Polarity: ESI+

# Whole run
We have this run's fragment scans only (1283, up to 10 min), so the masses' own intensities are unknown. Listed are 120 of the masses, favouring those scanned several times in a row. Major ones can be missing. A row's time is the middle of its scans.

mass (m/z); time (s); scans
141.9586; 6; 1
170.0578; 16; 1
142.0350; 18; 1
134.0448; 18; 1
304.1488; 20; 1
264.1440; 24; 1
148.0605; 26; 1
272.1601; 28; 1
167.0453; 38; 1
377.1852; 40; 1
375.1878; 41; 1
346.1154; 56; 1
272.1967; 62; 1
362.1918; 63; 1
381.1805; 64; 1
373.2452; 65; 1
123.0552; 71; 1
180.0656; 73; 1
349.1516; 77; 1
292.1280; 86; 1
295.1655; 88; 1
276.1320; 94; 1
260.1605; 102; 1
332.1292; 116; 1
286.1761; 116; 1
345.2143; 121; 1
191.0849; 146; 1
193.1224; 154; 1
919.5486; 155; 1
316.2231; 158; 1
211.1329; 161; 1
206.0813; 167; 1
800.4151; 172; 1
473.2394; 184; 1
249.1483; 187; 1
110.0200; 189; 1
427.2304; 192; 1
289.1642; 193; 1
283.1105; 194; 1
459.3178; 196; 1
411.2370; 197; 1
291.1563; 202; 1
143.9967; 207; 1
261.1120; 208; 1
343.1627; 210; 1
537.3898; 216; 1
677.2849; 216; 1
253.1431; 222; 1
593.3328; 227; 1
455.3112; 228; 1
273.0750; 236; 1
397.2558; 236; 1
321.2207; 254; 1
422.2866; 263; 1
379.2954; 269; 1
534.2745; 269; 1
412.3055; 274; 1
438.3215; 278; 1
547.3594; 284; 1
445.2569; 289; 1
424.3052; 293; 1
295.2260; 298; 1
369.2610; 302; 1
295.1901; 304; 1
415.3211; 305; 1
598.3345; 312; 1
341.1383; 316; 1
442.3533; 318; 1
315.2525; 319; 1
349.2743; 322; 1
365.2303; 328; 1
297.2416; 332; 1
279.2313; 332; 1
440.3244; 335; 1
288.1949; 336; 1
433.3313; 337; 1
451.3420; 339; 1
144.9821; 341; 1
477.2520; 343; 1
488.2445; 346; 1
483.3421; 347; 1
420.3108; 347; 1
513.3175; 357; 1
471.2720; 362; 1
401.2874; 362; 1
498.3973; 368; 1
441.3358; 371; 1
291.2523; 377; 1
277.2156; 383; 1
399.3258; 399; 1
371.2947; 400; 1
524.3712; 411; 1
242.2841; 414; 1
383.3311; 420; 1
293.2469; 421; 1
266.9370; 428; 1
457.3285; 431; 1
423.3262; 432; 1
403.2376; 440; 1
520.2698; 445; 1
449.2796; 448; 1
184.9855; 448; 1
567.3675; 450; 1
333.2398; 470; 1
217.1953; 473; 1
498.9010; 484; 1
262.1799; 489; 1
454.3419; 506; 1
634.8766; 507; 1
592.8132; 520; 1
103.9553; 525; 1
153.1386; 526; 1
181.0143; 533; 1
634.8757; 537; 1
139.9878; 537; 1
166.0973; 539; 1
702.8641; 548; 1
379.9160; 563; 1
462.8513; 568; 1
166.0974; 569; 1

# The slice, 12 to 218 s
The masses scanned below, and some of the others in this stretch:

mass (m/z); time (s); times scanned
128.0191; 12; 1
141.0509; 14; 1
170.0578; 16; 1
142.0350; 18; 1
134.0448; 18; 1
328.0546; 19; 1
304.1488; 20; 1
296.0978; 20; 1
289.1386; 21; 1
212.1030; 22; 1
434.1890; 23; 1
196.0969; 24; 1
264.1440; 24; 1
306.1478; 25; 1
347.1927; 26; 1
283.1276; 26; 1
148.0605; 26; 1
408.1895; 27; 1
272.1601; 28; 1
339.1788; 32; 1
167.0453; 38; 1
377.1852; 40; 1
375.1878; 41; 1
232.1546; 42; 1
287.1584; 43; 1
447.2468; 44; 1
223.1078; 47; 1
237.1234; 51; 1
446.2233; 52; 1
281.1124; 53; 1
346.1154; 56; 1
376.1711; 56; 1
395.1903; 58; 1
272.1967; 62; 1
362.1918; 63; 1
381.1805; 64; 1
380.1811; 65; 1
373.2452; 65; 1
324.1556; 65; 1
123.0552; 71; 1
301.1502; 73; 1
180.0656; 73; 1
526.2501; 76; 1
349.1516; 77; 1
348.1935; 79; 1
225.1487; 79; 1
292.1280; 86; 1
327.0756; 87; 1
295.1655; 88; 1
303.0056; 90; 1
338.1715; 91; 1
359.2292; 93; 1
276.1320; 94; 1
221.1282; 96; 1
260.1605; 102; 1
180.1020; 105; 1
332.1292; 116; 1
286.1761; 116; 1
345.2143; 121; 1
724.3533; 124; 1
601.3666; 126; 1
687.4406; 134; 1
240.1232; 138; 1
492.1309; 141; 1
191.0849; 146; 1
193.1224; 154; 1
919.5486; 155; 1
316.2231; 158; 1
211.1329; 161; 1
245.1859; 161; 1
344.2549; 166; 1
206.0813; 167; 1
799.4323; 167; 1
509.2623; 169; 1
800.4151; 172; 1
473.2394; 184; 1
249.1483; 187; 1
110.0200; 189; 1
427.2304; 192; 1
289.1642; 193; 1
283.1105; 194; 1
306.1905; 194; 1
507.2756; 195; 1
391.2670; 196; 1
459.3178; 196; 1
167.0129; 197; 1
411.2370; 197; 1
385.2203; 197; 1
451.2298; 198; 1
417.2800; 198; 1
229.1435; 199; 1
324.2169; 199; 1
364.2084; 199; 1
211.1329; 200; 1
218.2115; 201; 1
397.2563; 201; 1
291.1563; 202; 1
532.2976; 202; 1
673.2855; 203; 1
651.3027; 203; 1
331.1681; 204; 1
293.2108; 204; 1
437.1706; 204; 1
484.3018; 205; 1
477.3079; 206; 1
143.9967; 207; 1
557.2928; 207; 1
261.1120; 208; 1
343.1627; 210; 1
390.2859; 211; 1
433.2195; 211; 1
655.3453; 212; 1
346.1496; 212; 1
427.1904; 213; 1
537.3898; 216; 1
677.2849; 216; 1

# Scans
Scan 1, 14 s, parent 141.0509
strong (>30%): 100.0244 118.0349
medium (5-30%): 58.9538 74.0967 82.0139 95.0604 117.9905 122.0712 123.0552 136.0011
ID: Likely magnesium adduct ion: MgC4H9N2O2+. Estimated probability 0.52.

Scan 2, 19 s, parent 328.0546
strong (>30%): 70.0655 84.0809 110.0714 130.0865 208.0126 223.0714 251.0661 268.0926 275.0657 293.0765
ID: Small ions: 110.0714 C5H8N3+, 84.0809 C5H10N+, 70.0655 C4H8N+. No formula scored well. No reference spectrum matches.

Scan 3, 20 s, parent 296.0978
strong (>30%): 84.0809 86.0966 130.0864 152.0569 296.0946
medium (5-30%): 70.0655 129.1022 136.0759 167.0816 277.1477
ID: Ion C10H18NO9+, likely [M+H]+ of C10H17NO9; structure open. Estimated probability 0.93. Likely class: Carboxylic acids and derivatives. A better scan would help confirm this.
Possible structures for C10H17NO9 [M+H]+ (probability):
- O=C(O)CC(NCC1(O)OC(CO)C(O)C1O)C(=O)O 0.10
- O=C(O)CC(NCC(=O)C(O)C(O)C(O)CO)C(=O)O 0.05
- none of these 0.85
Peak assignments:
- 70.0655 C4H8N+
- 84.0809 C5H10N+
- 86.0966 C5H12N+
- 130.0864 C6H12NO2+
- 136.0759 C8H10NO+
- 296.0946 C10H18NO9+ (precursor)

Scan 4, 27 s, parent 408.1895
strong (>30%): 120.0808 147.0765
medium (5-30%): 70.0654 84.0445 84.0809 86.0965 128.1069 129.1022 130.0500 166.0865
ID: [M+H]+ of C18H25N5O6; probably Phe-Asn-Gln, NC(=O)CCC(NC(=O)C(CC(N)=O)NC(=O)C(N)Cc1ccccc1)C(=O)O or a near isomer. Estimated probability 0.73. Likely class: Polypeptides.
Peak assignments:
- 70.0654 C4H8N+
- 84.0445 C4H6NO+
- 84.0809 C5H10N+
- 86.0965 C5H12N+
- 120.0808 C8H10N+
- 128.1069 C7H14NO+
- 129.1022 C6H13N2O+
- 130.0500 C5H8NO3+
- 147.0765 C5H11N2O3+
- 166.0865 C9H12NO2+

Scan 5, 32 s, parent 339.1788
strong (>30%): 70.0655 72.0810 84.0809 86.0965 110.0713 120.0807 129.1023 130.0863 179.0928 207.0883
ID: Small ions: 130.0863 C6H12NO2+, 129.1023 C6H13N2O+, 120.0807 C8H10N+, 110.0713 C5H8N3+, 86.0965 C5H12N+, 84.0809 C5H10N+, 72.0810 C4H10N+, 70.0655 C4H8N+. No formula scored well. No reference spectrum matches.

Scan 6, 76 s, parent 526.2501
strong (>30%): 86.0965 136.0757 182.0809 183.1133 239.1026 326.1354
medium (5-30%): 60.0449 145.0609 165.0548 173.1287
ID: Ion C23H36N5O9+, likely [M+H]+ of C23H35N5O9; structure open. Estimated probability 0.94.
Possible structures for C23H35N5O9 [M+H]+ (probability):
- CC(C)CC(N)C(=O)NC(CO)C(=O)NC(CO)C(=O)NCC(=O)NC(Cc1ccc(O)cc1)C(=O)O (in silico) 0.21
- none of these 0.79
Peak assignments:
- 60.0449 C2H6NO+
- 86.0965 C5H12N+
- 136.0757 C8H10NO+
- 145.0609 C5H9N2O3+
- 165.0548 C9H9O3+
- 173.1287 C8H17N2O2+
- 182.0809 C9H12NO3+
- 183.1133 C9H15N2O2+
- 239.1026 C11H15N2O4+
- 326.1354 C14H20N3O6+

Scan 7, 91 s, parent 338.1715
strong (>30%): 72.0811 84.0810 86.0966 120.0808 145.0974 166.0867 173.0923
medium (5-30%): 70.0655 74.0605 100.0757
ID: Tentatively Thr-Ala-Phe, CC(NC(=O)C(N)C(C)O)C(=O)NC(Cc1ccccc1)C(=O)O or a related isomer (C16H23N3O5, [M+H]+). Estimated probability 0.52.
Possible structures for C16H23N3O5 [M+H]+ (probability):
- Thr-Ala-Phe, CC(NC(=O)C(N)C(C)O)C(=O)NC(Cc1ccccc1)C(=O)O 0.27
- Ala-Thr-Phe, CC(N)C(=O)NC(C(=O)NC(Cc1ccccc1)C(=O)O)C(C)O 0.05
- none of these 0.68
Peak assignments:
- 70.0655 C4H8N+
- 72.0811 C4H10N+
- 74.0605 C3H8NO+
- 84.0810 C5H10N+
- 86.0966 C5H12N+
- 100.0757 C5H10NO+
- 120.0808 C8H10N+
- 145.0974 C6H13N2O2+
- 166.0867 C9H12NO2+
- 173.0923 C7H13N2O3+

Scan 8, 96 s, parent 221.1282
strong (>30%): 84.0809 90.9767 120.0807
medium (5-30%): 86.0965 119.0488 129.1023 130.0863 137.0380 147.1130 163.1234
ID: Ion C12H17N2O2+, likely [M+H]+ of C12H16N2O2; structure open. Estimated probability 0.85.
Peak assignments:
- 84.0809 C5H10N+
- 86.0965 C5H12N+
- 119.0488 C8H7O+
- 120.0807 C8H10N+
- 129.1023 C6H13N2O+ (loss of C6H4O)
- 130.0863 C6H12NO2+ (loss of C6H5N)
- 163.1234 C10H15N2+ (loss of C2H2O2)

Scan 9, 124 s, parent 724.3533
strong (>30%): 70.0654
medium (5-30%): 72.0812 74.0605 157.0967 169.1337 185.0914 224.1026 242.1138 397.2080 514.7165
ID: Ion C32H50N7O12+, likely [M+H]+ of C32H49N7O12; structure open. Estimated probability 0.91.
Possible structures for C32H49N7O12 [M+H]+ (probability):
- CC(C)C(N)C(=O)N1CCCC1C(=O)NC(CO)C(=O)NCC(=O)NC(C(=O)NC(C(=O)NC(Cc1ccc(O)cc1)C(=O)O)C(C)O)C(C)O (in silico) 0.13
- none of these 0.87
Peak assignments:
- 70.0654 C4H8N+
- 72.0812 C4H10N+
- 74.0605 C3H8NO+
- 157.0967 C7H13N2O2+
- 169.1337 C9H17N2O+
- 185.0914 C8H13N2O3+
- 224.1026 C10H14N3O3+
- 242.1138 C10H16N3O4+

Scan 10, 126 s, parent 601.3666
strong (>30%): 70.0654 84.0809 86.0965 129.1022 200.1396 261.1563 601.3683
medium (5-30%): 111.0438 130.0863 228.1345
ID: Ion C26H49N8O8+, likely [M+H]+ of C26H48N8O8; structure open. Estimated probability 0.98. Likely class: Polypeptides.
Peak assignments:
- 70.0654 C4H8N+
- 84.0809 C5H10N+
- 86.0965 C5H12N+
- 111.0438 C6H7O2+
- 129.1022 C6H13N2O+
- 130.0863 C6H12NO2+
- 200.1396 C9H18N3O2+
- 228.1345 C10H18N3O3+
- 601.3683 C26H49N8O8+ (precursor)

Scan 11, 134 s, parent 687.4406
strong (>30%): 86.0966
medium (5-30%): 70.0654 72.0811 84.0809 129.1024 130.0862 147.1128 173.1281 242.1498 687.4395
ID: Ion C31H59N8O9+, likely [M+H]+ of C31H58N8O9; structure open. Estimated probability 0.92. Likely class: Carboxylic acids and derivatives.
Possible structures for C31H58N8O9 [M+H]+ (probability):
- CCC(C)C(N)C(=O)NC(CCC(N)=O)C(=O)NC(C(=O)NC(C(=O)NC(C(=O)NC(CCCCN)C(=O)O)C(C)C)C(C)O)C(C)C (in silico) 0.10
- none of these 0.90
Peak assignments:
- 70.0654 C4H8N+
- 72.0811 C4H10N+
- 84.0809 C5H10N+
- 86.0966 C5H12N+
- 129.1024 C6H13N2O+
- 130.0862 C6H12NO2+
- 147.1128 C6H15N2O2+
- 173.1281 C8H17N2O2+
- 242.1498 C11H20N3O3+
- 687.4395 C31H59N8O9+ (precursor)

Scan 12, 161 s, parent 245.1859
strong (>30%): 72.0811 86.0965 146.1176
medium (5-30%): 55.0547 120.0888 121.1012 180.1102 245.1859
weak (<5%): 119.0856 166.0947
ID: Level 3: related to the [M+H]+ ion of ValylIsoleucine, CCC(C)C(NC(=O)C(N)C(C)C)C(=O)O, with +CH2 (+14.0157 Da). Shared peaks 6, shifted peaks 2. Formula C12H24N2O3, [M+H]+. The scaffold is a hypothesis.
Peak assignments:
- 55.0547 C4H7+
- 72.0811 C4H10N+
- 86.0965 C5H12N+
- 146.1176 C7H16NO2+ (loss of C5H9NO)
- 245.1859 C12H25N2O3+ (precursor)

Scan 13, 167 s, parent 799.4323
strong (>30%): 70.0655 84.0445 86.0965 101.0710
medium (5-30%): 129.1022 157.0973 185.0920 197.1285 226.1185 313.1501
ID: Ion C34H59N10O12+, likely [M+H]+ of C34H58N10O12; structure open. Estimated probability 0.92.
Peak assignments:
- 70.0655 C4H8N+
- 84.0445 C4H6NO+
- 86.0965 C5H12N+
- 101.0710 C4H9N2O+
- 129.1022 C6H13N2O+
- 157.0973 C7H13N2O2+
- 185.0920 C8H13N2O3+
- 197.1285 C10H17N2O2+
- 226.1185 C10H16N3O3+

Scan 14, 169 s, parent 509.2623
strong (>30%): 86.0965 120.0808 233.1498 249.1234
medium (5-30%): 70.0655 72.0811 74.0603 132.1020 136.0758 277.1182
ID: Ion C24H37N4O8+, likely [M+H]+ of C24H36N4O8; structure open. Estimated probability 0.95.
Peak assignments:
- 70.0655 C4H8N+
- 72.0811 C4H10N+
- 74.0603 C3H8NO+
- 86.0965 C5H12N+
- 120.0808 C8H10N+
- 132.1020 C6H14NO2+
- 136.0758 C8H10NO+
- 233.1498 C10H21N2O4+
- 249.1234 C13H17N2O3+
- 277.1182 C14H17N2O4+

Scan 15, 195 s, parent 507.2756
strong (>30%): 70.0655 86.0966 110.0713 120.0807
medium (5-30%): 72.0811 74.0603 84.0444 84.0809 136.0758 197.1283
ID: Small ions: 136.0758 C8H10NO+, 120.0807 C8H10N+, 110.0713 C5H8N3+, 86.0966 C5H12N+, 84.0809 C5H10N+, 84.0444 C4H6NO+, 74.0603 C3H8NO+, 72.0811 C4H10N+, 70.0655 C4H8N+. No formula scored well. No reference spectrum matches.

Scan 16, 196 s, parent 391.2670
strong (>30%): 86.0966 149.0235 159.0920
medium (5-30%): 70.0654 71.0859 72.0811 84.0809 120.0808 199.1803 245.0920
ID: Small ions: 159.0920 C10H11N2+, 120.0808 C8H10N+, 86.0966 C5H12N+, 84.0809 C5H10N+, 72.0811 C4H10N+, 71.0859 C5H11+, 70.0654 C4H8N+. No formula scored well. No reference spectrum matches.

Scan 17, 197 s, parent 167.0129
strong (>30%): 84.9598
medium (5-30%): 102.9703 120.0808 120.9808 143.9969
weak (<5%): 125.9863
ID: Likely inorganic or metal-containing ion. Estimated probability 0.80.

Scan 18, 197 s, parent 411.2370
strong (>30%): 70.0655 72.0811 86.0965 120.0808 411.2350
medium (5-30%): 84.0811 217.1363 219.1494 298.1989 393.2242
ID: Small ions: 120.0808 C8H10N+, 86.0965 C5H12N+, 84.0811 C5H10N+, 72.0811 C4H10N+, 70.0655 C4H8N+. No formula scored well. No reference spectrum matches.

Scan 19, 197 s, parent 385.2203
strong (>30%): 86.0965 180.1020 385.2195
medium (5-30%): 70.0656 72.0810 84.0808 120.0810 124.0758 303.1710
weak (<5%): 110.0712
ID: Small ions: 124.0758 C7H10NO+, 120.0810 C8H10N+, 110.0712 C5H8N3+, 86.0965 C5H12N+, 84.0808 C5H10N+, 72.0810 C4H10N+, 70.0656 C4H8N+. Tentative formulas, best first: C16H29N6O5+, score 0.08. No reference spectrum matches.

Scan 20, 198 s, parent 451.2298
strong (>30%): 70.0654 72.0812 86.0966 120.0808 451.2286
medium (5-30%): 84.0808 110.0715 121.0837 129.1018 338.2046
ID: Small ions: 120.0808 C8H10N+, 110.0715 C5H8N3+, 86.0966 C5H12N+, 84.0808 C5H10N+, 72.0812 C4H10N+, 70.0654 C4H8N+. Tentative formulas, best first: C20H31N6O6+, score 0.14. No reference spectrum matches.

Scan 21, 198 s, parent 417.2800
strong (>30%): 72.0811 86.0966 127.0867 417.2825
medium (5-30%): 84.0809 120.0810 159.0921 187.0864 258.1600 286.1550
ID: Small ions: 159.0921 C10H11N2+, 127.0867 C6H11N2O+, 120.0810 C8H10N+, 86.0966 C5H12N+, 84.0809 C5H10N+, 72.0811 C4H10N+. No formula scored well. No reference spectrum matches.

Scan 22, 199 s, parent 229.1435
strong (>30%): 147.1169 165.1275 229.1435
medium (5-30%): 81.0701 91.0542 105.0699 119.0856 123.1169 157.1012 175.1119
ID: Tentatively the lipid FA 12:2;O2 (C12H20O4, [M+H]+). Estimated probability 0.62.
Peak assignments:
- 81.0701 C6H9+
- 91.0542 C7H7+
- 105.0699 C8H9+
- 119.0856 C9H11+
- 123.1169 C9H15+
- 147.1169 C11H15+
- 157.1012 C12H13+
- 165.1275 C11H17O+ (loss of CH2O2 + H2O)
- 175.1119 C12H15O+ (loss of 3 H2O)
- 229.1435 C12H21O4+ (precursor)

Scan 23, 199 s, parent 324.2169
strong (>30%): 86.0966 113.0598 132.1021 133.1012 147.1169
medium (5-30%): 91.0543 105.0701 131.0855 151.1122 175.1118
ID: Tentative: JA-L-Ile (C18H29NO4, [M+H]+), CCC=CCC1C(=O)CCC1CC(=O)NC(C(=O)O)C(C)CC, or a close isomer.
Peak assignments:
- 86.0966 C5H12N+
- 91.0543 C7H7+
- 105.0701 C8H9+
- 131.0855 C10H11+
- 132.1021 C6H14NO2+
- 133.1012 C10H13+
- 147.1169 C11H15+
- 151.1122 C10H15O+
- 175.1118 C12H15O+

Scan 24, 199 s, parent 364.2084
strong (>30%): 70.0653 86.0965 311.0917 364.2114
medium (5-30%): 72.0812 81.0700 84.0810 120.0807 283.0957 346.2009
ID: Best ion formula, uncertain: C18H31NNaO5+. A better scan would help confirm this. Estimated probability 0.72.
Peak assignments:
- 70.0653 C4H8N+
- 72.0812 C4H10N+
- 81.0700 C6H9+
- 84.0810 C5H10N+
- 86.0965 C5H12N+
- 120.0807 C8H10N+
- 364.2114 C18H31NNaO5+ (precursor)

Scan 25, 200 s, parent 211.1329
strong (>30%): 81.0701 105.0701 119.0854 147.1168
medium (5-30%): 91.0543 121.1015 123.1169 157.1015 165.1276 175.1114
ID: Elutes with scan 22, and together they fit one molecule, C12H20O4, as [M+H]+ there and [M+H-H2O]+ here. Tentatively the lipid FA 12:2;O2 (C12H20O4, [M+H-H2O]+). Estimated probability 0.58.
Peak assignments:
- 81.0701 C6H9+
- 91.0543 C7H7+
- 105.0701 C8H9+
- 119.0854 C9H11+ (loss of C3H8O3)
- 121.1015 C9H13+ (loss of C3H6O3)
- 123.1169 C9H15+ (loss of C3H4O3)
- 147.1168 C11H15+ (loss of CH2O2 + H2O)
- 157.1015 C12H13+ (loss of 3 H2O)
- 165.1276 C11H17O+ (loss of CH2O2)
- 175.1114 C12H15O+ (loss of 2 H2O)

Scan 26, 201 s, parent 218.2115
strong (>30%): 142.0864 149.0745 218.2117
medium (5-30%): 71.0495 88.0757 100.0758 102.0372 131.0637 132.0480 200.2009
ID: Composition C12H28NO2+; not identified further.

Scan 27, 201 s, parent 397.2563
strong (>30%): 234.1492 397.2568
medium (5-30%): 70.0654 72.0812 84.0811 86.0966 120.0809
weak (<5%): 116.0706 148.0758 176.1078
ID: Best ion formula, uncertain: C18H33N6O4+. This spectrum alone may not be enough to confirm it. Estimated probability 0.58.
Peak assignments:
- 70.0654 C4H8N+
- 72.0812 C4H10N+
- 84.0811 C5H10N+
- 86.0966 C5H12N+
- 116.0706 C5H10NO2+
- 120.0809 C8H10N+
- 148.0758 C9H10NO+
- 176.1078 C11H14NO+
- 234.1492 C14H20NO2+
- 397.2568 C18H33N6O4+ (precursor)

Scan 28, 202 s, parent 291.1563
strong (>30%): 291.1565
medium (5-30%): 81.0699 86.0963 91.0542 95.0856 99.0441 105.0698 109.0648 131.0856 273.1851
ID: Small ions: 109.0648 C7H9O+, 105.0698 C8H9+, 99.0441 C5H7O2+, 95.0856 C7H11+, 91.0542 C7H7+, 86.0963 C5H12N+, 81.0699 C6H9+. No formula scored well. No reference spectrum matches.

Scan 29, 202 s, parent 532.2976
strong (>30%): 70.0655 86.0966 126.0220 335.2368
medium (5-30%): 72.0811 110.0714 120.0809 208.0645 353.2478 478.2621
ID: Best ion formula, uncertain: C23H42N5O9+. This spectrum alone may not be enough to confirm it. Estimated probability 0.57.
Peak assignments:
- 70.0655 C4H8N+
- 72.0811 C4H10N+
- 86.0966 C5H12N+
- 110.0714 C5H8N3+
- 120.0809 C8H10N+
- 335.2368 C22H29N3+•
- 353.2478 C22H31N3O+•
- 478.2621 C20H38N4O9+•

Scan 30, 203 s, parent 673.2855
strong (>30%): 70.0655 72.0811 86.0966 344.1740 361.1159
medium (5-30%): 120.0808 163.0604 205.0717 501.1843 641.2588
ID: Best ion formula, uncertain: C34H42N4NaO9+. A better scan would help confirm this. Estimated probability 0.72.
Peak assignments:
- 70.0655 C4H8N+
- 72.0811 C4H10N+
- 86.0966 C5H12N+
- 120.0808 C8H10N+
- 163.0604 C6H11O5+
- 344.1740 C20H23N3NaO+
- 501.1843 C23H30N2NaO9+
- 641.2588 C33H38N4NaO8+ (loss of CH4O)

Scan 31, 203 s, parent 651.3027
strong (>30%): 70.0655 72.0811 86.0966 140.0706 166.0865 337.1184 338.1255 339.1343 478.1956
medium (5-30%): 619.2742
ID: Ion C34H43N4O9+, likely [M+H]+ of C34H42N4O9; structure open. Estimated probability 0.86.
Peak assignments:
- 70.0655 C4H8N+
- 72.0811 C4H10N+
- 86.0966 C5H12N+
- 140.0706 C7H10NO2+
- 166.0865 C9H12NO2+
- 337.1184 C19H17N2O4+
- 338.1255 C19H18N2O4+•
- 339.1343 C19H19N2O4+
- 478.1956 C26H28N3O6+
- 619.2742 C33H39N4O8+ (loss of CH4O)

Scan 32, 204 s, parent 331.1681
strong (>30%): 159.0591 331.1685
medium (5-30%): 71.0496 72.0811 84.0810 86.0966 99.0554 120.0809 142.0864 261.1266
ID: Best ion formula, uncertain: C15H27N2O4S+. Estimated probability 0.69.
Peak assignments:
- 71.0496 C4H7O+
- 72.0811 C4H10N+
- 84.0810 C5H10N+
- 86.0966 C5H12N+
- 99.0554 C4H7N2O+
- 120.0809 C8H10N+
- 142.0864 C7H12NO2+
- 159.0591 C6H11N2OS+
- 261.1266 C11H21N2O3S+ (loss of C4H6O)
- 331.1685 C15H27N2O4S+ (precursor)

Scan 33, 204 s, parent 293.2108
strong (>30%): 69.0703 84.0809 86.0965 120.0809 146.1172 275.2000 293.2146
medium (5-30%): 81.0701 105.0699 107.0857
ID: Precursor loses H2O to 275.2000. Small ions: 107.0857 C8H11+, 105.0699 C8H9+, 86.0965 C5H12N+, 84.0809 C5H10N+, 81.0701 C6H9+, 69.0703 C5H9+. No formula scored well. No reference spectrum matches.

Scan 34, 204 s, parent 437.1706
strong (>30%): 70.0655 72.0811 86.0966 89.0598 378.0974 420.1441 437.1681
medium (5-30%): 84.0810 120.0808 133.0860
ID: Precursor loses NH3 to 420.1441, C3H9N to 378.0974. Tentative formulas, best first: C24H25N2O6+, score 0.70; C16H29N4O8S+, score 0.20. Assuming C24H25N2O6+: assigned ions: 420.1441 C24H22NO6+, 378.0974 C21H16NO6+, 120.0808 C8H10N+, 86.0966 C5H12N+, 84.0810 C5H10N+, 72.0811 C4H10N+, 70.0655 C4H8N+. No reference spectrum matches.

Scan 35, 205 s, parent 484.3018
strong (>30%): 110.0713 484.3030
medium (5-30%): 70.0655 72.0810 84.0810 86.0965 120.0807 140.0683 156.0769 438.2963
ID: Ion C24H42N3O7+, likely [M+H]+ of C24H41N3O7; structure open. A better scan would help confirm this. Estimated probability 0.74.
Peak assignments:
- 70.0655 C4H8N+
- 72.0810 C4H10N+
- 84.0810 C5H10N+
- 86.0965 C5H12N+
- 110.0713 C5H8N3+
- 120.0807 C8H10N+
- 156.0769 C6H10N3O2+
- 438.2963 C23H40N3O5+ (loss of CH2O2)
- 484.3030 C24H42N3O7+ (precursor)

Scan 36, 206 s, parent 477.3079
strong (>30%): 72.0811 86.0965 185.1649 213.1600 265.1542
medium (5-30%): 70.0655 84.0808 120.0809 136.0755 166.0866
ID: Ion C25H41N4O5+, likely [M+H]+ of C25H40N4O5; structure open. Estimated probability 0.99.
Possible structures for C25H40N4O5 [M+H]+ (probability):
- CCC(C)C(N)C(=O)NC(C(=O)NC(C(=O)NC(Cc1ccccc1)C(=O)O)C(C)C)C(C)C (in silico) 0.19
- CC(C)CC(N)C(=O)NC(C(=O)NC(C(=O)NC(Cc1ccccc1)C(=O)O)C(C)C)C(C)C (in silico) 0.03
- none of these 0.78
Peak assignments:
- 70.0655 C4H8N+
- 72.0811 C4H10N+
- 84.0808 C5H10N+
- 86.0965 C5H12N+
- 120.0809 C8H10N+
- 136.0755 C8H10NO+
- 166.0866 C9H12NO2+
- 185.1649 C10H21N2O+
- 213.1600 C11H21N2O2+
- 265.1542 C14H21N2O3+

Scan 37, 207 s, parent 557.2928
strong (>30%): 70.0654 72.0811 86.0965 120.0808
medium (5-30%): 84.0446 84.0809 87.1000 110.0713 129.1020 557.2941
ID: Small ions: 120.0808 C8H10N+, 110.0713 C5H8N3+, 86.0965 C5H12N+, 84.0809 C5H10N+, 84.0446 C4H6NO+, 72.0811 C4H10N+, 70.0654 C4H8N+. Tentative formulas, best first: C24H41N6O9+, score 0.11. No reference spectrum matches.

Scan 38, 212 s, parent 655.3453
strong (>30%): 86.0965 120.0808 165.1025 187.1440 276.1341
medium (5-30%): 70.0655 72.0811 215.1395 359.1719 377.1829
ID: Ion C33H47N6O8+, likely [M+H]+ of C33H46N6O8; structure open. Estimated probability 0.93. Likely class: Carboxylic acids and derivatives.
Peak assignments:
- 70.0655 C4H8N+
- 72.0811 C4H10N+
- 86.0965 C5H12N+
- 120.0808 C8H10N+
- 165.1025 C9H13N2O+
- 187.1440 C9H19N2O2+
- 215.1395 C10H19N2O3+
- 276.1341 C14H18N3O3+
- 377.1829 C18H25N4O5+

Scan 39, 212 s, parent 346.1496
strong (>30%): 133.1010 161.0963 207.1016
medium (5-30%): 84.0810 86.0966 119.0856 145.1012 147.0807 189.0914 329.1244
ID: Composition C15H24NO8+; not identified further. Estimated probability 0.96.
Peak assignments:
- 119.0856 C9H11+
- 133.1010 C10H13+
- 145.1012 C11H13+
- 147.0807 C10H11O+
- 161.0963 C11H13O+
- 189.0914 C12H13O2+
- 207.1016 C12H15O3+
- 329.1244 C15H21O8+ (loss of NH3)

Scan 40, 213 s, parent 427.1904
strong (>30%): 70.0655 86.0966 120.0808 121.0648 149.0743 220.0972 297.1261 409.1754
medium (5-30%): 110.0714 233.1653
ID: Ion C20H31N2O6S+, likely [M+H]+ of C20H30N2O6S; structure open. A better scan would help confirm this. Estimated probability 0.87.
Peak assignments:
- 70.0655 C4H8N+
- 86.0966 C5H12N+
- 120.0808 C8H10N+
- 121.0648 C8H9O+
- 149.0743 C5H13N2OS+
- 220.0972 C12H14NO3+
- 233.1653 C14H21N2O+
- 297.1261 C14H21N2O3S+

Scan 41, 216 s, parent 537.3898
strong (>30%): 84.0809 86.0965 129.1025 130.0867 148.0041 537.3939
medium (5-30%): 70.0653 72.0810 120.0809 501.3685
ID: Ion C30H53N2O6+, likely [M+H]+ of C30H52N2O6; structure open. Estimated probability 0.91.
Peak assignments:
- 70.0653 C4H8N+
- 72.0810 C4H10N+
- 84.0809 C5H10N+
- 86.0965 C5H12N+
- 120.0809 C8H10N+
- 129.1025 C6H13N2O+
- 130.0867 C6H12NO2+
- 501.3685 C30H49N2O4+ (loss of 2 H2O)
- 537.3939 C30H53N2O6+ (precursor)

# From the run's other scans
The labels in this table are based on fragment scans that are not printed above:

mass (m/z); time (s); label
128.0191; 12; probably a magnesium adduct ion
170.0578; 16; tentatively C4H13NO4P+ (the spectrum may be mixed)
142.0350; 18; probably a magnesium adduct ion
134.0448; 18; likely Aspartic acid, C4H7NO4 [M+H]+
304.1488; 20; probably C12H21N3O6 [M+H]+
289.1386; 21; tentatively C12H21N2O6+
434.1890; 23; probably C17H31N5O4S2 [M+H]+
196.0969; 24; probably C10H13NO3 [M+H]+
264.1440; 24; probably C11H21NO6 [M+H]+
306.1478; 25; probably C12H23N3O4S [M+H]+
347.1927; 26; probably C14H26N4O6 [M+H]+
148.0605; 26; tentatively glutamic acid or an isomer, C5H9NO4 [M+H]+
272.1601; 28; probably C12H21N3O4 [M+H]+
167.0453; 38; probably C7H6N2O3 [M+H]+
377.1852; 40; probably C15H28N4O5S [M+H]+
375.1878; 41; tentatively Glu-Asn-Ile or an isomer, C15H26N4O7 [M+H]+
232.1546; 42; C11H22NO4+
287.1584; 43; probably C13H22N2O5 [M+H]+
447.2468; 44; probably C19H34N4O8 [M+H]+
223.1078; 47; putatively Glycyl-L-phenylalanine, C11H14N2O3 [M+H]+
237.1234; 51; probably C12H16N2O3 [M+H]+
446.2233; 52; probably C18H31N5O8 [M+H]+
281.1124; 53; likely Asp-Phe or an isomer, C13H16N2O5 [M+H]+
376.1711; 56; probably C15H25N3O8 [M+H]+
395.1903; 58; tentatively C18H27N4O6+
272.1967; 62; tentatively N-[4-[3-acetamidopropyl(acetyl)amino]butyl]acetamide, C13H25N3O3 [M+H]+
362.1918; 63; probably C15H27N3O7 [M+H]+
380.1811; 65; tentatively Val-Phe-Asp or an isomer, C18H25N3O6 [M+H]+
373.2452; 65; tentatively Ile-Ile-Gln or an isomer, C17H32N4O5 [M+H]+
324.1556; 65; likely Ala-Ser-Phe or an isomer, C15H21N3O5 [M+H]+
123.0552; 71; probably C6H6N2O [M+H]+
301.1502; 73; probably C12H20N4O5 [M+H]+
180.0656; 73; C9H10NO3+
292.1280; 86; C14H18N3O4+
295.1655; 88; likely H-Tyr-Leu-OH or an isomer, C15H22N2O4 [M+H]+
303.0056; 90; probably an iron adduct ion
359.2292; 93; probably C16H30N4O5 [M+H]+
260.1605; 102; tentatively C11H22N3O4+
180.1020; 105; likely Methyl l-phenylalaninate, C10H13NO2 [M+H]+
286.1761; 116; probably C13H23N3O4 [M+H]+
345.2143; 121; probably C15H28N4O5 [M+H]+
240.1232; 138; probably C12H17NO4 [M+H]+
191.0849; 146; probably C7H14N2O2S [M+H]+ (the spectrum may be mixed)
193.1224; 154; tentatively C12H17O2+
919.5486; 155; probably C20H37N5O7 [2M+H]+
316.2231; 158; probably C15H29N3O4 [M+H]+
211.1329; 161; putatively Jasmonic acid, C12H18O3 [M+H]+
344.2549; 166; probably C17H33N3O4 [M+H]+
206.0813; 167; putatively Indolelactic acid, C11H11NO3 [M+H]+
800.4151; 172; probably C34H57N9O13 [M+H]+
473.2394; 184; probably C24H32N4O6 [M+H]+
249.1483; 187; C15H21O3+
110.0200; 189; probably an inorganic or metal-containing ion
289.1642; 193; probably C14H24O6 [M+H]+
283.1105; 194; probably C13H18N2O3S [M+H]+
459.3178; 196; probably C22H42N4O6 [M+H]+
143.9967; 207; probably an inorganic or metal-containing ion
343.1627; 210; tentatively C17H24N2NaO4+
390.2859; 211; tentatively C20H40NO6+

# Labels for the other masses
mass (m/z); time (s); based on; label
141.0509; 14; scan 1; probably a magnesium adduct ion
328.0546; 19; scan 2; no label
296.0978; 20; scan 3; probably C10H17NO9 [M+H]+
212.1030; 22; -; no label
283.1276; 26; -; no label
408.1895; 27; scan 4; likely Phe-Asn-Gln or an isomer, C18H25N5O6 [M+H]+
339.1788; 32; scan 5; no label
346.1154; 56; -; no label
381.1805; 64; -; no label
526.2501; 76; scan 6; probably C23H35N5O9 [M+H]+
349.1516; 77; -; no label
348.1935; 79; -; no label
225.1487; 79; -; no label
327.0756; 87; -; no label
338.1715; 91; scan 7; tentatively Thr-Ala-Phe or an isomer, C16H23N3O5 [M+H]+
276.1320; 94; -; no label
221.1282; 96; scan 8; probably C12H16N2O2 [M+H]+
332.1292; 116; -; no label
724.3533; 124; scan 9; probably C32H49N7O12 [M+H]+
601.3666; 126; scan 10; probably C26H48N8O8 [M+H]+
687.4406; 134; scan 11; probably C31H58N8O9 [M+H]+
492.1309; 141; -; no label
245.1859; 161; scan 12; probably C12H24N2O3 [M+H]+
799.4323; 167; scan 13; probably C34H58N10O12 [M+H]+
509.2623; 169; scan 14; probably C24H36N4O8 [M+H]+
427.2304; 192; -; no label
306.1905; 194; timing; probably [M+NH4]+ of the molecule that gives 289.1642 (C14H24O6)
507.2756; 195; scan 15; no label
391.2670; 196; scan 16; no label
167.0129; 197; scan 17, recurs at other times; probably an inorganic or metal-containing ion (perhaps background, or a peak's tail)
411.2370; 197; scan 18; no label
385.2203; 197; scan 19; no label
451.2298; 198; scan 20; no label
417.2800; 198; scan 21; no label
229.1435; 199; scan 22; tentatively FA 12:2;O2, C12H20O4 [M+H]+
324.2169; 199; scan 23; tentatively JA-L-Ile or an isomer, C18H29NO4 [M+H]+
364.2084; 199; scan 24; tentatively C18H31NNaO5+
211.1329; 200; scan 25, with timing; probably [M+H-H2O]+ of the molecule that gives 229.1435 (tentatively FA 12:2;O2)
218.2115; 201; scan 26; probably C12H28NO2+
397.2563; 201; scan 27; tentatively C18H33N6O4+
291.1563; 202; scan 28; no label
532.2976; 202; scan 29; tentatively C23H42N5O9+
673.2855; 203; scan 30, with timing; probably [M+Na]+ of the molecule that gives 651.3027 (C34H42N4O9)
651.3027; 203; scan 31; probably C34H42N4O9 [M+H]+
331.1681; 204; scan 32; tentatively C15H27N2O4S+
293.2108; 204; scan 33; no label
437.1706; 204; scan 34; no label
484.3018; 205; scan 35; probably C24H41N3O7 [M+H]+
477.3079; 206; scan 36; probably C25H40N4O5 [M+H]+
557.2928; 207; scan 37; no label
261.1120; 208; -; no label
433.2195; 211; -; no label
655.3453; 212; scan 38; probably C33H46N6O8 [M+H]+
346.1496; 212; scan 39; C15H24NO8+
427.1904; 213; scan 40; probably C20H30N2O6S [M+H]+
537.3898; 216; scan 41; probably C30H52N2O6 [M+H]+
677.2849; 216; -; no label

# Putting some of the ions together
- At 193 s, 2 masses probably come from one molecule, C14H24O6: 289.1642 [M+H]+ and 306.1905 [M+NH4]+.
- At 199 s, 2 masses probably come from one molecule, tentatively FA 12:2;O2 (C12H20O4): 229.1435 [M+H]+ and 211.1329 [M+H-H2O]+.
- At 203 s, 2 masses probably come from one molecule, C34H42N4O9: 651.3027 [M+H]+ and 673.2855 [M+Na]+.